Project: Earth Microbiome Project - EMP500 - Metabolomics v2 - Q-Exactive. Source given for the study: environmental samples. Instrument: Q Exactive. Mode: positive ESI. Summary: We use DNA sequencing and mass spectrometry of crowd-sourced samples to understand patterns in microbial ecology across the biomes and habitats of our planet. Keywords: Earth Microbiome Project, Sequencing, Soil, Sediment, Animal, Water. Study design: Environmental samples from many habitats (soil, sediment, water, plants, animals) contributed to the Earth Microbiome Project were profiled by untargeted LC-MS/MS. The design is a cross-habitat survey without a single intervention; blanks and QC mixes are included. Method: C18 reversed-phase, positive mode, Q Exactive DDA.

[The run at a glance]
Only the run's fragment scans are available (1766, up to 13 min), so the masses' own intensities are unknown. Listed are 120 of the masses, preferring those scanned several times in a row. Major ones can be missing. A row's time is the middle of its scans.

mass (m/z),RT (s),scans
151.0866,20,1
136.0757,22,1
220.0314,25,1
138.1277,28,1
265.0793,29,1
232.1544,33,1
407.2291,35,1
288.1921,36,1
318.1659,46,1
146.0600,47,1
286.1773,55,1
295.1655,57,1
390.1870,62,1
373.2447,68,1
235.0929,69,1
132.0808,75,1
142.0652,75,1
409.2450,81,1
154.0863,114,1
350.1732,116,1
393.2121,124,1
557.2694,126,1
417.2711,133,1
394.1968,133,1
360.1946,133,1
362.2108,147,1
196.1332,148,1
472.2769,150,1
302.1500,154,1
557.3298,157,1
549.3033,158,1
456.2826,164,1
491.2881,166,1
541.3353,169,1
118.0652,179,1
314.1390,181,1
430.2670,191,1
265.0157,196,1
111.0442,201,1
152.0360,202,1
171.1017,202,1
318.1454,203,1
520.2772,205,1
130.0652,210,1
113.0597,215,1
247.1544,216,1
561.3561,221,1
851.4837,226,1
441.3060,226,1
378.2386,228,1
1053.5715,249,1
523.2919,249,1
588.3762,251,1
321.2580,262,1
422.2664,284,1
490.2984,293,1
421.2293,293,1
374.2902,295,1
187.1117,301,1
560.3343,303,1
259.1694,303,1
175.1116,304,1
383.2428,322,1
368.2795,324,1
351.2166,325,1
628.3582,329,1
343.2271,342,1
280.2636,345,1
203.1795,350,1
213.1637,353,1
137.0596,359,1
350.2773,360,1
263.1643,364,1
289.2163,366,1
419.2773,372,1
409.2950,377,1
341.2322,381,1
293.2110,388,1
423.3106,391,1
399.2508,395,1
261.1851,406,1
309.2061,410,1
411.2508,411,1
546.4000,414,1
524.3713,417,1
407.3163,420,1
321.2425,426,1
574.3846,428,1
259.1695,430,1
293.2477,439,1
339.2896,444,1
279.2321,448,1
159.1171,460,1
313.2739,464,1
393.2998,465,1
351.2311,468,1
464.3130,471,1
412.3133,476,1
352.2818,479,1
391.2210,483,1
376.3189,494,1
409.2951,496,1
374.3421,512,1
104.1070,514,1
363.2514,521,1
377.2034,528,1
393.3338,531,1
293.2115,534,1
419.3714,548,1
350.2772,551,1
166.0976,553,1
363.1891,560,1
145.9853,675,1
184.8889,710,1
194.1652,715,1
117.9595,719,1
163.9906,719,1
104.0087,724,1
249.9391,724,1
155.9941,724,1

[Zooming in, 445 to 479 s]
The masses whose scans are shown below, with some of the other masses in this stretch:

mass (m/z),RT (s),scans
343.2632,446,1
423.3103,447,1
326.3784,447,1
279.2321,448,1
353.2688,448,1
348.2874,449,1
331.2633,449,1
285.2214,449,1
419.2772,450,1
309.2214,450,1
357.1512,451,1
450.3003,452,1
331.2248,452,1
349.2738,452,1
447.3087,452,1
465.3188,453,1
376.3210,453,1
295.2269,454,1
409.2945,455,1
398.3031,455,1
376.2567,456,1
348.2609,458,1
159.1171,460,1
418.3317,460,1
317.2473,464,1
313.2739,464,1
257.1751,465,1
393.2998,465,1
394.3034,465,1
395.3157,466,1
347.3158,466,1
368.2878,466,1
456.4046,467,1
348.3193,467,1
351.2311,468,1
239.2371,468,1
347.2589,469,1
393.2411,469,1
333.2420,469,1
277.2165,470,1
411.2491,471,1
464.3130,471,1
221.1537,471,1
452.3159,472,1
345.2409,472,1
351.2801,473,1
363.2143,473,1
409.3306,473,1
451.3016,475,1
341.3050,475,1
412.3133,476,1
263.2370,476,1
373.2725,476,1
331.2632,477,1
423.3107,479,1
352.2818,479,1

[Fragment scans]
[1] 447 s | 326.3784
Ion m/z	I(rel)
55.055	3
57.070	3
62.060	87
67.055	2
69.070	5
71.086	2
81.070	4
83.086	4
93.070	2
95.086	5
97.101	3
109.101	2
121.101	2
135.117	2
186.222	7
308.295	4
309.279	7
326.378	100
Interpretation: Composition C22H48N+; not identified further. A better scan would help confirm this.

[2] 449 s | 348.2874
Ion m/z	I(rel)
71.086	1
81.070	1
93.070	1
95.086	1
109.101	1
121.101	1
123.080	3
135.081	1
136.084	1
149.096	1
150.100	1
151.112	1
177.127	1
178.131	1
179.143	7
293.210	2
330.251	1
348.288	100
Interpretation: Fragments with one fitting formula: 135.081 C9H11O+, 123.080 C8H11O+, 121.101 C9H13+, 109.101 C8H13+, 95.086 C7H11+, 93.070 C7H9+, 81.070 C6H9+, 71.086 C5H11+. No formula scored well. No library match.

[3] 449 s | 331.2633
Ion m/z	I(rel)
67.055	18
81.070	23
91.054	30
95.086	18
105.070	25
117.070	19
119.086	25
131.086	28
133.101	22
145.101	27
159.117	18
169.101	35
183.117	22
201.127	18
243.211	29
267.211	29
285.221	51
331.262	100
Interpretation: Composition C22H35O2+; not identified further.
Peaks: 331.262 C22H35O2+ precursor; 285.221 C20H29O+ loss of C2H6O; 267.211 C20H27+; 243.211 C18H27+ loss of C4H8O2; 201.127 C14H17O+ loss of C8H18O; 169.101 C13H13+; 159.117 C12H15+ loss of C10H20O2; 145.101 C11H13+ loss of C11H22O2; 133.101 C10H13+ loss of C12H22O2; 131.086 C10H11+; 119.086 C9H11+; 117.070 C9H9+; 105.070 C8H9+; 95.086 C7H11+; 91.054 C7H7+; 81.070 C6H9+; 67.055 C5H7+

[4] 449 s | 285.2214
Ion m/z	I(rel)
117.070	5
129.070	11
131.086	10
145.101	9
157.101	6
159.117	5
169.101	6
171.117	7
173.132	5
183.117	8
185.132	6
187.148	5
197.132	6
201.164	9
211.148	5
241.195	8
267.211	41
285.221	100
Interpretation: Composition C20H29O+; not identified further. Likely class: Fatty Acyls.
Peaks: 285.221 C20H29O+ precursor; 267.211 C20H27+ loss of H2O; 241.195 C18H25+ loss of C2H4O; 211.148 C16H19+ loss of C4H10O; 201.164 C15H21+ loss of C5H8O; 197.132 C15H17+ loss of C5H12O; 187.148 C14H19+ loss of C6H10O; 185.132 C14H17+ loss of C6H12O; 183.117 C14H15+ loss of C6H14O; 173.132 C13H17+ loss of C7H12O; 171.117 C13H15+ loss of C7H14O; 169.101 C13H13+ loss of C7H16O; 159.117 C12H15+ loss of C8H14O; 157.101 C12H13+ loss of C8H16O; 145.101 C11H13+ loss of C9H16O; 131.086 C10H11+ loss of C10H18O; 129.070 C10H9+ loss of C10H20O; 117.070 C9H9+ loss of C11H20O

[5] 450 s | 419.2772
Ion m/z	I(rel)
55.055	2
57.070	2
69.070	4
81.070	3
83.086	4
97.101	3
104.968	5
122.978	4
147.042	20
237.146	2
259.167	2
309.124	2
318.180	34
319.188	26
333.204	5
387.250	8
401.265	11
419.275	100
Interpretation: Ion C23H40NaO5+, likely [M+Na]+ of C23H40O5; structure open.
Peaks: 419.275 C23H40NaO5+ precursor; 387.250 C22H36NaO4+ loss of CH4O; 333.204 C18H30NaO4+ loss of C5H10O; 319.188 C17H28NaO4+ loss of C6H12O; 318.180 C17H27NaO4+•; 259.167 C15H24NaO2+ loss of C8H16O3; 237.146 C12H22NaO3+ loss of C11H18O2; 147.042 C7H8NaO2+; 97.101 C7H13+; 83.086 C6H11+; 81.070 C6H9+; 69.070 C5H9+; 57.070 C4H9+; 55.055 C4H7+

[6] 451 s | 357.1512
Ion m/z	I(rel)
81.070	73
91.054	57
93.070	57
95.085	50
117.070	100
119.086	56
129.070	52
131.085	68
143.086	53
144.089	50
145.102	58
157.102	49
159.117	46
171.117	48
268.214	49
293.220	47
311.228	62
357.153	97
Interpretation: Probably not a sample metabolite as such: iron adduct ion, FeC17H32NOCl+. A better scan would help confirm this.

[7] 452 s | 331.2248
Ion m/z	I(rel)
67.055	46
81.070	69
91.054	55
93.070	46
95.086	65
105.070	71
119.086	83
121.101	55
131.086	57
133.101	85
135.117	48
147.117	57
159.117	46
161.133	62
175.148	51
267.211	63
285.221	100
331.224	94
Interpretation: Ion formula probably C19H32NaO3+. This ion alone may not settle the call.
Peaks: 331.224 C19H32NaO3+ precursor; 175.148 C13H19+ loss of C6H13NaO3; 161.133 C12H17+ loss of C7H15NaO3; 159.117 C12H15+; 147.117 C11H15+ loss of C8H17NaO3; 135.117 C10H15+ loss of C9H17NaO3; 133.101 C10H13+ loss of C9H19NaO3; 131.086 C10H11+; 121.101 C9H13+; 119.086 C9H11+; 105.070 C8H9+; 95.086 C7H11+; 93.070 C7H9+; 91.054 C7H7+; 81.070 C6H9+; 67.055 C5H7+

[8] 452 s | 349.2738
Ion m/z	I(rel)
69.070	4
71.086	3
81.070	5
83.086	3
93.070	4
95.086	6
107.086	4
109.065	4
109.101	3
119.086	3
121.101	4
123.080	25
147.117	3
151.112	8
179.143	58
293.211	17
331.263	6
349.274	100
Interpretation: Composition C22H37O3+; not identified further.
Peaks: 349.274 C22H37O3+ precursor; 331.263 C22H35O2+ loss of H2O; 293.211 C18H29O3+ loss of C4H8; 179.143 C12H19O+ loss of C10H18O2; 151.112 C10H15O+ loss of C12H22O2; 147.117 C11H15+; 123.080 C8H11O+; 121.101 C9H13+; 119.086 C9H11+; 109.101 C8H13+; 109.065 C7H9O+; 107.086 C8H11+; 95.086 C7H11+; 93.070 C7H9+; 83.086 C6H11+; 81.070 C6H9+; 71.086 C5H11+; 69.070 C5H9+

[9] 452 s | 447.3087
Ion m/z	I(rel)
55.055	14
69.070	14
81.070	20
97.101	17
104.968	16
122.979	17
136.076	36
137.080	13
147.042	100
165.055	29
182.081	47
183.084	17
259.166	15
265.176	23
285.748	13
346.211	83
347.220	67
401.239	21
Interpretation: Fragments with one fitting formula: 136.076 C8H10NO+, 97.101 C7H13+, 81.070 C6H9+, 69.070 C5H9+. Often a marker: 136.076 (tyrosine immonium); isomers are possible. No formula scored well. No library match.

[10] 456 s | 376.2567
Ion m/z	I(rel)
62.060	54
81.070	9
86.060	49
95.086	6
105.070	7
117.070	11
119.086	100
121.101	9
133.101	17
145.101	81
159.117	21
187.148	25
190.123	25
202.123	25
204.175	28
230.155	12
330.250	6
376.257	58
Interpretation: Fragments with one fitting formula: 159.117 C12H15+, 145.101 C11H13+, 133.101 C10H13+, 121.101 C9H13+, 119.086 C9H11+, 117.070 C9H9+, 105.070 C8H9+, 95.086 C7H11+, 86.060 C4H8NO+, 81.070 C6H9+, 62.060 C2H8NO+. No formula scored well. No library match.

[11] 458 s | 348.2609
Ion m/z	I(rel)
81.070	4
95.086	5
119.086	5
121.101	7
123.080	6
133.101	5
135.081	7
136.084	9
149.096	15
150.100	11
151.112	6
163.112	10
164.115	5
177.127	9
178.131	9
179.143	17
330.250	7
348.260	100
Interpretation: Precursor loses H2O to 330.250. Fragments with one fitting formula: 151.112 C10H15O+, 135.081 C9H11O+, 133.101 C10H13+, 123.080 C8H11O+, 121.101 C9H13+, 119.086 C9H11+, 95.086 C7H11+, 81.070 C6H9+. No formula scored well. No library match.

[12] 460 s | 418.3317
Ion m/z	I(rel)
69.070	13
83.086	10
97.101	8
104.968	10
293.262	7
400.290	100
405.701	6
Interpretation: Ion formula probably C26H44NO3+. Some main peaks are unassigned, so the spectrum may be mixed.

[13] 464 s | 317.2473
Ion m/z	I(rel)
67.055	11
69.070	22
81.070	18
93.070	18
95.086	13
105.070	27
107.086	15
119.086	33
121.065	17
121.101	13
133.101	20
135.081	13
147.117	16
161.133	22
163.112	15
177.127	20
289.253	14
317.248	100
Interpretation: Composition C21H33O2+; not identified further.
Peaks: 317.248 C21H33O2+ precursor; 289.253 C20H33O+ loss of CO; 177.127 C12H17O+ loss of C9H16O; 163.112 C11H15O+ loss of C10H18O; 161.133 C12H17+ loss of C9H16O2; 147.117 C11H15+ loss of C10H18O2; 135.081 C9H11O+ loss of C12H22O; 133.101 C10H13+ loss of C11H20O2; 121.101 C9H13+ loss of C12H20O2; 121.065 C8H9O+ loss of C13H24O; 119.086 C9H11+ loss of C12H22O2; 107.086 C8H11+; 105.070 C8H9+; 95.086 C7H11+; 93.070 C7H9+; 81.070 C6H9+; 69.070 C5H9+; 67.055 C5H7+

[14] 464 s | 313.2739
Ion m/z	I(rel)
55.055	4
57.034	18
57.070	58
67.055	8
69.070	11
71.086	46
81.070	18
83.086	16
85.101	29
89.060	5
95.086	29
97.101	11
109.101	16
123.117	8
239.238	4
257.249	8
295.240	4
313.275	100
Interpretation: Composition C19H37O3+; not identified further. Likely class: Glycerolipids.
Peaks: 313.275 C19H37O3+ precursor; 239.238 C16H31O+ loss of C3H6O2; 123.117 C9H15+ loss of C10H22O3; 109.101 C8H13+; 97.101 C7H13+; 95.086 C7H11+; 85.101 C6H13+; 83.086 C6H11+; 81.070 C6H9+; 71.086 C5H11+; 69.070 C5H9+; 67.055 C5H7+; 57.070 C4H9+; 57.034 C3H5O+; 55.055 C4H7+

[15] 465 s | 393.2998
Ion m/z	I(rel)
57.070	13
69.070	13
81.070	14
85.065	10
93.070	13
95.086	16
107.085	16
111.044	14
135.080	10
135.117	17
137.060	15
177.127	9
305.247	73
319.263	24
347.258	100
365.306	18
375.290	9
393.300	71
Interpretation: Composition C24H41O4+; not identified further.
Peaks: 393.300 C24H41O4+ precursor; 375.290 C24H39O3+ loss of H2O; 365.306 C23H41O3+ loss of CO; 347.258 C22H35O3+ loss of C2H6O; 319.263 C21H35O2+ loss of C3H6O2; 305.247 C20H33O2+ loss of C4H8O2; 177.127 C12H17O+; 137.060 C8H9O2+; 135.117 C10H15+; 135.080 C9H11O+; 111.044 C6H7O2+; 107.085 C8H11+; 95.086 C7H11+; 93.070 C7H9+; 85.065 C5H9O+; 81.070 C6H9+; 69.070 C5H9+; 57.070 C4H9+

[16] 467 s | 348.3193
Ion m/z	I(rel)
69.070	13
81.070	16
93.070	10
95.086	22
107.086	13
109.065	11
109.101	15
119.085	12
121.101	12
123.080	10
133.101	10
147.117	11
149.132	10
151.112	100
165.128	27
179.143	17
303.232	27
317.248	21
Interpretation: Fragments with one fitting formula: 147.117 C11H15+, 133.101 C10H13+, 123.080 C8H11O+, 121.101 C9H13+, 119.085 C9H11+, 109.101 C8H13+, 109.065 C7H9O+, 107.086 C8H11+, 95.086 C7H11+, 93.070 C7H9+, 81.070 C6H9+, 69.070 C5H9+. No formula scored well. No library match.

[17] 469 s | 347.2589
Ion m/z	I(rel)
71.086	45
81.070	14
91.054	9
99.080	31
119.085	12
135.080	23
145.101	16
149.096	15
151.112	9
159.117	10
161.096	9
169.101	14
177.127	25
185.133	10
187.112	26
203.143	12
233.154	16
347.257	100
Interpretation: Composition C22H35O3+; not identified further.
Peaks: 347.257 C22H35O3+ precursor; 233.154 C15H21O2+ loss of C7H14O; 203.143 C14H19O+ loss of C8H16O2; 187.112 C13H15O+ loss of C9H20O2; 185.133 C14H17+ loss of C8H18O3; 177.127 C12H17O+ loss of C10H18O2; 169.101 C13H13+; 161.096 C11H13O+ loss of C11H22O2; 159.117 C12H15+ loss of C10H20O3; 151.112 C10H15O+ loss of C12H20O2; 149.096 C10H13O+ loss of C12H22O2; 145.101 C11H13+; 135.080 C9H11O+; 119.085 C9H11+; 99.080 C6H11O+; 91.054 C7H7+; 81.070 C6H9+; 71.086 C5H11+

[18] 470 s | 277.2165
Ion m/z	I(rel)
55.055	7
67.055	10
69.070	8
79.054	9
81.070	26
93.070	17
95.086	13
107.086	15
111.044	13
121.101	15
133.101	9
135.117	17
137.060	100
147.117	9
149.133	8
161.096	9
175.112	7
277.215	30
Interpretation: Composition C18H29O2+; not identified further. Likely class: Fatty Acyls.
Peaks: 277.215 C18H29O2+ precursor; 175.112 C12H15O+ loss of C6H14O; 161.096 C11H13O+ loss of C7H16O; 149.133 C11H17+ loss of C7H12O2; 147.117 C11H15+ loss of C7H14O2; 137.060 C8H9O2+ loss of C10H20; 135.117 C10H15+ loss of C8H14O2; 133.101 C10H13+ loss of C8H16O2; 121.101 C9H13+ loss of C9H16O2; 111.044 C6H7O2+ loss of C12H22; 107.086 C8H11+ loss of C10H18O2; 95.086 C7H11+ loss of C11H18O2; 93.070 C7H9+ loss of C11H20O2; 81.070 C6H9+ loss of C12H20O2; 79.054 C6H7+ loss of C12H22O2; 69.070 C5H9+; 67.055 C5H7+; 55.055 C4H7+

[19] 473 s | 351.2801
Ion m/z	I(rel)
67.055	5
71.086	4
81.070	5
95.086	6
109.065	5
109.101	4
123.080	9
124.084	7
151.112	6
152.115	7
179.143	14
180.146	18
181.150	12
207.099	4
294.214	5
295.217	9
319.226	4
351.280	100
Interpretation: Precursor loses C4H8 to 295.217. Fragments with one fitting formula: 151.112 C10H15O+, 123.080 C8H11O+, 109.101 C8H13+, 109.065 C7H9O+, 95.086 C7H11+, 81.070 C6H9+, 71.086 C5H11+, 67.055 C5H7+. No formula scored well. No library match.

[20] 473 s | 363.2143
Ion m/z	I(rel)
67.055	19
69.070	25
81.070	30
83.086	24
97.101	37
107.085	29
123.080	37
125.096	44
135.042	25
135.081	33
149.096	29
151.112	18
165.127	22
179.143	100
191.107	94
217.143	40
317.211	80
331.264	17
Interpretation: Fragments with one fitting formula: 165.127 C11H17O+, 151.112 C10H15O+, 149.096 C10H13O+, 135.081 C9H11O+, 125.096 C8H13O+, 123.080 C8H11O+, 107.085 C8H11+, 97.101 C7H13+, 83.086 C6H11+, 81.070 C6H9+, 69.070 C5H9+, 67.055 C5H7+. No formula scored well. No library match.

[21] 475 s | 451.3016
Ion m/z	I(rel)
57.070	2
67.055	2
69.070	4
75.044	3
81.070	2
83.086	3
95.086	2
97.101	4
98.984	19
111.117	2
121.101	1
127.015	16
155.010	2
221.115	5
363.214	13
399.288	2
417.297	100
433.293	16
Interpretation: Ranked ion formulas (unconfirmed): C24H44NaO6+, score 0.23. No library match.

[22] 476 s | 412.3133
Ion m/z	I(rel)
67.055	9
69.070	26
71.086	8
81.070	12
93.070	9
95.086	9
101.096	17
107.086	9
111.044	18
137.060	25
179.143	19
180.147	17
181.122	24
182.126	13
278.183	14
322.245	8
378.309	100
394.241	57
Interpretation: Fragments with one fitting formula: 137.060 C8H9O2+, 111.044 C6H7O2+, 107.086 C8H11+, 101.096 C6H13O+, 95.086 C7H11+, 93.070 C7H9+, 81.070 C6H9+, 71.086 C5H11+, 69.070 C5H9+, 67.055 C5H7+. No formula scored well. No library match.

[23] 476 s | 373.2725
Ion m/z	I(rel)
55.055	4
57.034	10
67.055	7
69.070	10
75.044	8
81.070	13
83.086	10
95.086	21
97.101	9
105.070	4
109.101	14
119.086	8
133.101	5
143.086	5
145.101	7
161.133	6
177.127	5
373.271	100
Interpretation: Fragments with one fitting formula: 161.133 C12H17+, 145.101 C11H13+, 143.086 C11H11+, 133.101 C10H13+, 119.086 C9H11+, 109.101 C8H13+, 105.070 C8H9+, 97.101 C7H13+, 95.086 C7H11+, 83.086 C6H11+, 81.070 C6H9+, 75.044 C3H7O2+, 69.070 C5H9+, 67.055 C5H7+, 57.034 C3H5O+, 55.055 C4H7+. Ranked ion formulas (unconfirmed): C24H37O3+, score 0.47. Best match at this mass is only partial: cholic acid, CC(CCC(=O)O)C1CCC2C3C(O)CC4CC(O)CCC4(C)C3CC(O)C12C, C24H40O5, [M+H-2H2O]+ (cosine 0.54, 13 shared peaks). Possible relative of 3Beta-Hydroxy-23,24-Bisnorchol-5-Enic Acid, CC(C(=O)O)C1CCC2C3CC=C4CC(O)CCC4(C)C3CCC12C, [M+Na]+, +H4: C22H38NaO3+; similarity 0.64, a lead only.

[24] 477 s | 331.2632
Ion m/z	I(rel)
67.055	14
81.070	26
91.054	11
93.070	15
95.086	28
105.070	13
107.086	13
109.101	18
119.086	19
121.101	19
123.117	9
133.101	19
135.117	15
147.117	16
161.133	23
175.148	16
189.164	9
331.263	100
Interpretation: Composition C22H35O2+; not identified further.
Peaks: 331.263 C22H35O2+ precursor; 189.164 C14H21+ loss of C8H14O2; 175.148 C13H19+ loss of C9H16O2; 161.133 C12H17+ loss of C10H18O2; 147.117 C11H15+ loss of C11H20O2; 135.117 C10H15+ loss of C12H20O2; 133.101 C10H13+ loss of C12H22O2; 123.117 C9H15+; 121.101 C9H13+; 119.086 C9H11+; 109.101 C8H13+; 107.086 C8H11+; 105.070 C8H9+; 95.086 C7H11+; 93.070 C7H9+; 91.054 C7H7+; 81.070 C6H9+; 67.055 C5H7+

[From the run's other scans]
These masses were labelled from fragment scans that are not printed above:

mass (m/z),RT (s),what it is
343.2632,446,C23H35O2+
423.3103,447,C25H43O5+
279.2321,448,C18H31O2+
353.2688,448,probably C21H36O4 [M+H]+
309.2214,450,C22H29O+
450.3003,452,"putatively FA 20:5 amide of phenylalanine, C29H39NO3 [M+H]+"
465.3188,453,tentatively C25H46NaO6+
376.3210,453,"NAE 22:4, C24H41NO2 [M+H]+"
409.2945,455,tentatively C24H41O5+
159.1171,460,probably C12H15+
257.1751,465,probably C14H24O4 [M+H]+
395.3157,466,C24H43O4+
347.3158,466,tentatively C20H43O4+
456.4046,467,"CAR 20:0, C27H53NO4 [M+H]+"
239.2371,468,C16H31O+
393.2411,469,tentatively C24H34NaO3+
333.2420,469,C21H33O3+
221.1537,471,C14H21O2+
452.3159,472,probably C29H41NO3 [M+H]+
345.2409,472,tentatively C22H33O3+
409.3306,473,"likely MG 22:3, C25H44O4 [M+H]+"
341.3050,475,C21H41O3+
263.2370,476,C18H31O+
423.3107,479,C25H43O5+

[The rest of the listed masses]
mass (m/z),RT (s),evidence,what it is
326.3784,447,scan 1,probably C22H48N+
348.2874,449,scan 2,unknown
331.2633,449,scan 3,C22H35O2+
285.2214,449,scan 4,C20H29O+
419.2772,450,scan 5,probably C23H40O5 [M+Na]+
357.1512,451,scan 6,probably an iron adduct ion
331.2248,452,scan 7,tentatively C19H32NaO3+
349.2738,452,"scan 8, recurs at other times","C22H37O3+ (perhaps background, or a peak's tail)"
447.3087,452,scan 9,unknown
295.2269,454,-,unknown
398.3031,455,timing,probably [M+Na]+ of the molecule that gives 376.3210 (NAE 22:4)
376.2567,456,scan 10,unknown
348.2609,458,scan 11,unknown
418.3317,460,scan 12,tentatively C26H44NO3+ (the spectrum may be mixed)
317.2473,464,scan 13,C21H33O2+
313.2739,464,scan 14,C19H37O3+
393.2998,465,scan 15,C24H41O4+
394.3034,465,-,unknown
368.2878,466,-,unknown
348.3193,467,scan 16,unknown
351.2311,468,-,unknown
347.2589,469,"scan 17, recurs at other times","C22H35O3+ (perhaps background, or a peak's tail)"
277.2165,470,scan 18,C18H29O2+
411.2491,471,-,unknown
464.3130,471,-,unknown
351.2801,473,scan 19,unknown
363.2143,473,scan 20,unknown
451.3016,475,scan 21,unknown
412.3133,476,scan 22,unknown
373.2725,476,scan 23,unknown
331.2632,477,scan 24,C22H35O2+
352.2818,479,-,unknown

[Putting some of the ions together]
- At 453 s, 2 masses probably come from one molecule, NAE 22:4 (C24H41NO2): 376.3210 [M+H]+ and 398.3031 [M+Na]+.